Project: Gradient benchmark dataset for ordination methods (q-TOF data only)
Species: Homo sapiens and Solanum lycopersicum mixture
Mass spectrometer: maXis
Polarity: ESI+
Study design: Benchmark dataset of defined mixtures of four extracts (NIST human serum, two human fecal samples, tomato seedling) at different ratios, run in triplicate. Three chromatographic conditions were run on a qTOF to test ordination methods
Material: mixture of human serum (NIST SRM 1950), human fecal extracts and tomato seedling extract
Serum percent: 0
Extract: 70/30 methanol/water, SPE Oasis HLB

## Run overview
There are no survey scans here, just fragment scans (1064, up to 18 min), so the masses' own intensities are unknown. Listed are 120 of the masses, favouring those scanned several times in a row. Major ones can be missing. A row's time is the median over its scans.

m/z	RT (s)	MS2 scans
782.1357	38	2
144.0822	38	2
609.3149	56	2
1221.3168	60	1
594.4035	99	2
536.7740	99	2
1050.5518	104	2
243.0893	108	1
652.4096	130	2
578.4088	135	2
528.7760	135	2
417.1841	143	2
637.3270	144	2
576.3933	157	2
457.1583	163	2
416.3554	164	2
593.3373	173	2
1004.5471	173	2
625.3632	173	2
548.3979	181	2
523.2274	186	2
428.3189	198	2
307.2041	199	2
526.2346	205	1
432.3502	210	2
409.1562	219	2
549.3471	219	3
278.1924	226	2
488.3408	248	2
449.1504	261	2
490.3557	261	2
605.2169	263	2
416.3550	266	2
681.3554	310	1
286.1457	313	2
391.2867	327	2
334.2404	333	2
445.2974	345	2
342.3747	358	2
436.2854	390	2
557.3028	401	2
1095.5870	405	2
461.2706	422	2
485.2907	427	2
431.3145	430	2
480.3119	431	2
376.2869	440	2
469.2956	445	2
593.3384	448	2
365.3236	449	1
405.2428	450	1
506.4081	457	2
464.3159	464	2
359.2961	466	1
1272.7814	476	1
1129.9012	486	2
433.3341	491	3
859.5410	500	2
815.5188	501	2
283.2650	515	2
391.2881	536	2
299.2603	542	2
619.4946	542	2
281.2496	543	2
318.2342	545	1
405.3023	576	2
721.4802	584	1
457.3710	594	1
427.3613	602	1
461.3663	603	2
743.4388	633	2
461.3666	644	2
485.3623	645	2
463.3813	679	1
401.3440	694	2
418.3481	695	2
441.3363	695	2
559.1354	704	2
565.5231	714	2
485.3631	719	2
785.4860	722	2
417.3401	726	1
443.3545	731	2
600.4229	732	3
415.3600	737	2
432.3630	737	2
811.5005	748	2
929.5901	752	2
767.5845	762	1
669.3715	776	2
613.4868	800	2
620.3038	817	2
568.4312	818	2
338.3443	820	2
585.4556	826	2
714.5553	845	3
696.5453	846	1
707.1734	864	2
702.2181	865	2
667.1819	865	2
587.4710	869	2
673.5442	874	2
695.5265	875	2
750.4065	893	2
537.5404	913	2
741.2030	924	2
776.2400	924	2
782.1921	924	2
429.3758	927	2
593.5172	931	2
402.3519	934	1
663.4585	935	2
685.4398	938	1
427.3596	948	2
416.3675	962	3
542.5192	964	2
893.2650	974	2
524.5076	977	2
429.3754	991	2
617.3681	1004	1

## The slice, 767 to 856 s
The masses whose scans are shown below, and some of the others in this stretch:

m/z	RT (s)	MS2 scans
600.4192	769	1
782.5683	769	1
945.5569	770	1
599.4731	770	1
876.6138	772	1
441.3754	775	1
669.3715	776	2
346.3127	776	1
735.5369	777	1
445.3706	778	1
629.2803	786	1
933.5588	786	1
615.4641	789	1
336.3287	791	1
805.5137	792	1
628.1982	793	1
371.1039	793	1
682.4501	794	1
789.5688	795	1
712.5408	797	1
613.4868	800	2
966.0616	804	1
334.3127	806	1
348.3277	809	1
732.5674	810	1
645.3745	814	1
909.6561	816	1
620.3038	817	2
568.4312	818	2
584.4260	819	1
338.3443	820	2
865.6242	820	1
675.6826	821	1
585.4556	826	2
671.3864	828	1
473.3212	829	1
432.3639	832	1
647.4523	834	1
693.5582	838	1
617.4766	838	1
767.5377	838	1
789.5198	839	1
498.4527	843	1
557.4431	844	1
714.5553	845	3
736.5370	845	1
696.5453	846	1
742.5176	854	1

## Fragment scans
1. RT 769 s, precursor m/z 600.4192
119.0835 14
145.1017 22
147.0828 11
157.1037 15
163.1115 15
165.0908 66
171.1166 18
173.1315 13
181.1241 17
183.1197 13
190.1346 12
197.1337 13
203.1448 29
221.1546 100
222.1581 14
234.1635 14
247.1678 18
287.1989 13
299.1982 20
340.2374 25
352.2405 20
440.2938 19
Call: Fragments with one fitting formula: 171.1166 C13H15+, 145.1017 C11H13+.

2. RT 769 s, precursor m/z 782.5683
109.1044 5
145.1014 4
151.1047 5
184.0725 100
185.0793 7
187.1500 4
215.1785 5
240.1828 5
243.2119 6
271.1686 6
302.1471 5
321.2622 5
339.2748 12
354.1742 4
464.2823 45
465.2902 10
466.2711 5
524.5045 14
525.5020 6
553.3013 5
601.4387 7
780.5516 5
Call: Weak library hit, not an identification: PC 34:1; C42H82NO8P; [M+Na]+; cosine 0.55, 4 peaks.

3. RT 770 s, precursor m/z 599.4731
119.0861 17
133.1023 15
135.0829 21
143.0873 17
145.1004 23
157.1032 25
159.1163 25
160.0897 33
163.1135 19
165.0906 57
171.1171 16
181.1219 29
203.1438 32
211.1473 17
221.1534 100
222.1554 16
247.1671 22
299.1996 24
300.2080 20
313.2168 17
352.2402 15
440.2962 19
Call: Best ion formula, uncertain: C38H63O5+. This scan alone may not settle the call. Confidence 0.81.
Assigned peaks:
- 119.0861 C9H11+
- 133.1023 C10H13+
- 145.1004 C11H13+
- 159.1163 C12H15+
- 165.0906 C10H13O2+
- 171.1171 C13H15+
- 181.1219 C11H17O2+
- 203.1438 C14H19O+
- 221.1534 C14H21O2+
- 300.2080 C20H28O2+•
- 313.2168 C21H29O2+
- 352.2402 C24H32O2+•

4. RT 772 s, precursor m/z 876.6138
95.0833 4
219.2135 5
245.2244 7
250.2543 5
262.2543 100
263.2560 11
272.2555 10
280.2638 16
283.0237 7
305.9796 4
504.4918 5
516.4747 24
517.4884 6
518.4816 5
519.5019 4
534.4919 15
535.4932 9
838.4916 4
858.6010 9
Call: A weak lead: Hex2Cer 34:2;O3, C46H85NO14, [M+H]+. This scan alone may not settle the call. Confidence 0.79.
Assigned peaks:
- 250.2543 C17H32N+
- 262.2543 C18H32N+
- 280.2638 C18H34NO+

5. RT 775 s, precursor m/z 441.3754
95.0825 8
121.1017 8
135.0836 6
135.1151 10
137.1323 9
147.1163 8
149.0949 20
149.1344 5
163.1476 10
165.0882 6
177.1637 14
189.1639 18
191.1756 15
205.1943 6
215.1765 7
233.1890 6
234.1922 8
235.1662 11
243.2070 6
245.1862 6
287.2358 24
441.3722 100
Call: Likely formula C30H48O2 ([M+H]+, ion C30H49O2+).

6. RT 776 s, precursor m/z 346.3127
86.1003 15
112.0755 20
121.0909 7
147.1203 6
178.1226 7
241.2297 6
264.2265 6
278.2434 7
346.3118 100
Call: Best ion formula, uncertain: C23H40NO+.

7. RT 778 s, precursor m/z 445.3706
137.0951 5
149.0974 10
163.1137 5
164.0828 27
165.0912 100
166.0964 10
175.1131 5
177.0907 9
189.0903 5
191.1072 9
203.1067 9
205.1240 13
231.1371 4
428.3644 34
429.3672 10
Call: Likely formula C29H48O3 ([M+H]+, ion C29H49O3+). Confidence 0.86. Likely class: Prenol lipids.
Ranked candidates for C29H48O3 [M+H]+:
- Cc1c(C)c2c(c(C)c1O)CC(=O)C(C)(CCCC(C)CCCC(C)CCCC(C)C)O2 17%
- Cc1c(C)c2c(c(C)c1O)CCC(C)(CCCC(C)CCCC(C)CCCC1(C)CO1)O2 (in silico) 6%
- other 77%
Assigned peaks:
- 164.0828 C10H12O2+•
- 165.0912 C10H13O2+
- 177.0907 C11H13O2+
- 189.0903 C12H13O2+
- 191.1072 C12H15O2+
- 203.1067 C13H15O2+
- 428.3644 C29H48O2+•

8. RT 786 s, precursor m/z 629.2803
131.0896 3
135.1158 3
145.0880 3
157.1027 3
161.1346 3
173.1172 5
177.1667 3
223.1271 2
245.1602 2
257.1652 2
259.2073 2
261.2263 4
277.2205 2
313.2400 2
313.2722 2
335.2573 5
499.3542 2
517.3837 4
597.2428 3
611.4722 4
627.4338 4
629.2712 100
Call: Best ion formula, uncertain: C36H38N4NaO5+. Another ion of the same compound would help confirm this.

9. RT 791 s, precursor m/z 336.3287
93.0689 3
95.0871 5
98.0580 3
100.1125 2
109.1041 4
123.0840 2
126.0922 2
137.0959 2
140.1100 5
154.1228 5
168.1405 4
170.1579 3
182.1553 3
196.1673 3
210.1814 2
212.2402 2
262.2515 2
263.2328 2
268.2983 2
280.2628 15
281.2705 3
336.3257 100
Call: The ion is C22H42NO+. This scan alone may not settle the call.

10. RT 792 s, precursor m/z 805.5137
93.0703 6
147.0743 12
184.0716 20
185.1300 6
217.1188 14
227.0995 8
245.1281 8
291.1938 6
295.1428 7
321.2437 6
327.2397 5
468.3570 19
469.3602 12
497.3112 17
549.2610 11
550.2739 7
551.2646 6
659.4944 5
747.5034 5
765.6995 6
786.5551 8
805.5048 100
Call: Fragments with one fitting formula: 93.0703 C7H9+.

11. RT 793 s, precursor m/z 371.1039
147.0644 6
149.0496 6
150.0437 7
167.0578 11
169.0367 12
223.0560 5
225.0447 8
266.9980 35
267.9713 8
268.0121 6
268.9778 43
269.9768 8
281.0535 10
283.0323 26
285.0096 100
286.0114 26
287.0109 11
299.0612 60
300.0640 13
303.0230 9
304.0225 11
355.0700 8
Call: Reads as siloxane background ion. Confidence 0.95.

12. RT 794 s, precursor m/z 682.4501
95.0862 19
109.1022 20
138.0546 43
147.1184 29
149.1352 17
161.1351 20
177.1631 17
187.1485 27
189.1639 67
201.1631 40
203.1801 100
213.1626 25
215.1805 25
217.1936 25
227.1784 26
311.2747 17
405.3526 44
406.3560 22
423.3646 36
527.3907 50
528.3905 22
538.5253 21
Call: Tentatively 7-Epizucchini factor A, CC1(COC(=O)c2ccccc2)CCC2(C)CCC3(C)C4=C(CCC3(C)C2C1)C1(C)CCC(OC(=O)c2ccc(N)cc2)C(C)(C)C1CC4O or a related isomer (C44H59NO5, [M+H]+). Confidence 0.51.
Ranked candidates for C44H59NO5 [M+H]+:
- 7-Epizucchini factor A, CC1(COC(=O)c2ccccc2)CCC2(C)CCC3(C)C4=C(CCC3(C)C2C1)C1(C)CCC(OC(=O)c2ccc(N)cc2)C(C)(C)C1CC4O 29%
- other 71%
Assigned peaks:
- 95.0862 C7H11+
- 109.1022 C8H13+
- 138.0546 C7H8NO2+
- 177.1631 C13H21+
- 187.1485 C14H19+
- 189.1639 C14H21+
- 201.1631 C15H21+
- 203.1801 C15H23+
- 215.1805 C16H23+
- 311.2747 C23H35+
- 405.3526 C30H45+
- 527.3907 C37H51O2+

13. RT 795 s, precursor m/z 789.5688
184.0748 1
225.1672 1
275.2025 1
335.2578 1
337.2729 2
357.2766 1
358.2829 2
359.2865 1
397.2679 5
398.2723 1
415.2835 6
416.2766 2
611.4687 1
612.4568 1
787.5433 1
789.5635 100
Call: Tentatively CC(CCC(=O)OC1CCC2(C)C(C1)CC(O)C1C2CCC2(C)C(C(C)CCC(=O)O)CCC12)C1CCC2C3C(O)CC4CC(O)CCC4(C)C3CCC12C or a related isomer (C48H78O7, [M+Na]+). Confidence 0.50. Likely class: Steroids and steroid derivatives.
Assigned peaks:
- 335.2578 C21H35O3+
- 357.2766 C22H38NaO2+
- 611.4687 C39H63O5+
- 789.5635 C48H78NaO7+ (precursor)

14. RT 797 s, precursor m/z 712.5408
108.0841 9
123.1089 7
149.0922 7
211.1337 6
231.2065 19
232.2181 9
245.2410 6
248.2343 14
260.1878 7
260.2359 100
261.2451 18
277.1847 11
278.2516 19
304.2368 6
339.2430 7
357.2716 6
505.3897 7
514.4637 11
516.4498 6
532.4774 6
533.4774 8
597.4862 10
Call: A weak lead: HexCer 34:3;O3, C40H73NO9, [M+H]+. This scan alone may not settle the call. Confidence 0.69.
Assigned peaks:
- 211.1337 C12H19O3+
- 261.2451 C18H31N+•
- 505.3897 C31H53O5+
- 514.4637 C34H60NO2+
- 533.4774 C31H65O6+
- 597.4862 C39H65O4+

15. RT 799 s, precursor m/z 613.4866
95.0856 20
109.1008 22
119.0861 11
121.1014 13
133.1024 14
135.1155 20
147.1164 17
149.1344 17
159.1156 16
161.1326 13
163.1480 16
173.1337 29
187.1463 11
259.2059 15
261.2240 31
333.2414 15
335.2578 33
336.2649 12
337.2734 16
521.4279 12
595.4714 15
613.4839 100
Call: Best ion formula, uncertain: C39H65O5+.

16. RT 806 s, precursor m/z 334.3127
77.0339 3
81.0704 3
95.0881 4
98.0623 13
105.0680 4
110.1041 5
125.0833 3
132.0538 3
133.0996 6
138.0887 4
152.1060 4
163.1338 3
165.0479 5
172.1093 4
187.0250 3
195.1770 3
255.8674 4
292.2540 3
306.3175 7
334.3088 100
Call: Fragments with one fitting formula: 81.0704 C6H9+.

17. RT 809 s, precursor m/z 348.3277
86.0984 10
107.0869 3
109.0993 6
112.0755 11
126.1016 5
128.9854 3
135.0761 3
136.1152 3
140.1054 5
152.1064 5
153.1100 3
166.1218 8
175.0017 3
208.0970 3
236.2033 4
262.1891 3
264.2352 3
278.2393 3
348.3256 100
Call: Best ion formula, uncertain: C23H42NO+.

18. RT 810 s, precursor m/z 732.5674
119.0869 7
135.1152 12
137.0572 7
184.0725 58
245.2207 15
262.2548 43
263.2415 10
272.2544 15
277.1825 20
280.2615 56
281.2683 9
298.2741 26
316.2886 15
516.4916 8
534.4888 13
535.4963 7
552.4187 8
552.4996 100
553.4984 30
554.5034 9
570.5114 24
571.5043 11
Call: Mass differences fit C6H10O5 to 570.5114, C6H12O6 to 552.4996.

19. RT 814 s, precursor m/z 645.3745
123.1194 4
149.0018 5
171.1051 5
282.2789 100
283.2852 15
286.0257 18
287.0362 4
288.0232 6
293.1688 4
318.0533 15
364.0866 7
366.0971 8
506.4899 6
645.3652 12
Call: Likely formula C36H53ClN2O6 ([M+H]+, ion C36H54ClN2O6+). Confidence 0.76.
Ranked candidates for C36H53ClN2O6 [M+H]+:
- CCCCCCCCCCCCCCCC(=O)NCCOCc1nc(C)c(C(=O)OC)c(-c2ccccc2Cl)c1C(=O)OCC (in silico) 23%
- other 77%
Assigned peaks:
- 282.2789 C18H36NO+
- 286.0257 C15H9ClNO3+
- 318.0533 C16H13ClNO4+
- 645.3652 C36H54ClN2O6+ (precursor)

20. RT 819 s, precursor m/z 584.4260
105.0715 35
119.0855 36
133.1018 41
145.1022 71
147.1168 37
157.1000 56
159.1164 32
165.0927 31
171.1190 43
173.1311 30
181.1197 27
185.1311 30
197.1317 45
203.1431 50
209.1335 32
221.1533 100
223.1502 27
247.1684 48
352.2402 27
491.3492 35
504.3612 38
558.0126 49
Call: Fragments with one fitting formula: 159.1164 C12H15+, 147.1168 C11H15+, 133.1018 C10H13+, 119.0855 C9H11+.

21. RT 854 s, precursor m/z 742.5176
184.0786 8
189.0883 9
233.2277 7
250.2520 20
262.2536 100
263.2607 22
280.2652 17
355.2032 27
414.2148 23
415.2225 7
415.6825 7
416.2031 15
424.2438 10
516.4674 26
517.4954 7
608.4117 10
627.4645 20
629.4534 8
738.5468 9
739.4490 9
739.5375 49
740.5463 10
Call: No confident match or formula.

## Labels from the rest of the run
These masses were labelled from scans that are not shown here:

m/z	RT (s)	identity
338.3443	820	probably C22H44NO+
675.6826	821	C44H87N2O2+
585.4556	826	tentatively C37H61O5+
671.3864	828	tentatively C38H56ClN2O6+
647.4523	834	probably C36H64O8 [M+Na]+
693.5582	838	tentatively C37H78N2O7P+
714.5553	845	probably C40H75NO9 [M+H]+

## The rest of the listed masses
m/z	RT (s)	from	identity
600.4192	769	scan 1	unknown
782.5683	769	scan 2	unknown
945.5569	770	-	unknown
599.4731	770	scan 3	tentatively C38H63O5+
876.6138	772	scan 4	tentatively Hex2Cer 34:2;O3, C46H85NO14 [M+H]+
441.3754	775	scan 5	probably C30H48O2 [M+H]+
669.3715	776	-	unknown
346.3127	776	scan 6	tentatively C23H40NO+
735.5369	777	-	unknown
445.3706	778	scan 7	probably C29H48O3 [M+H]+
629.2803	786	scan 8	tentatively C36H38N4NaO5+
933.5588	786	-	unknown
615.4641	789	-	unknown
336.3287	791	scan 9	probably C22H42NO+
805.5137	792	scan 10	unknown
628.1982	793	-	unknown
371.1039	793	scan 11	probably a siloxane background ion
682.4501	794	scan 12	tentatively 7-Epizucchini factor A or an isomer, C44H59NO5 [M+H]+
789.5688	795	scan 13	tentatively CC(CCC(=O)OC1CCC2(C)C(C1)CC(O)C1C2CCC2(C)C(C(C)CCC(=O)O)CCC12)C1CCC2C3C(O)CC4CC(O)CCC4(C)C3CCC12C or an isomer, C48H78O7 [M+Na]+
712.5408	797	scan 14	tentatively HexCer 34:3;O3, C40H73NO9 [M+H]+
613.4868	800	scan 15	tentatively C39H65O5+
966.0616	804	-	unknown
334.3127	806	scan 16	unknown
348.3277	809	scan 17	tentatively C23H42NO+
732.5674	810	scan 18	unknown
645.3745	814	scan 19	probably C36H53ClN2O6 [M+H]+
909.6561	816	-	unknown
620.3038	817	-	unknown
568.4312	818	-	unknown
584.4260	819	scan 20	unknown
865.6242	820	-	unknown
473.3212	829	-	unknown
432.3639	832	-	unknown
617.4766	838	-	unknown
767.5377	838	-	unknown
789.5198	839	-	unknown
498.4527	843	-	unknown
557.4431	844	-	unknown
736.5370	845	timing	probably [M+Na]+ of the molecule that gives 714.5553 (C40H75NO9)
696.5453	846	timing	probably [M+H-H2O]+ of the molecule that gives 714.5553 (C40H75NO9)
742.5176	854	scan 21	unknown

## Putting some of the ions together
- At 845 s, 3 masses probably come from one molecule, C40H75NO9: 714.5553 [M+H]+, 736.5370 [M+Na]+ and 696.5453 [M+H-H2O]+.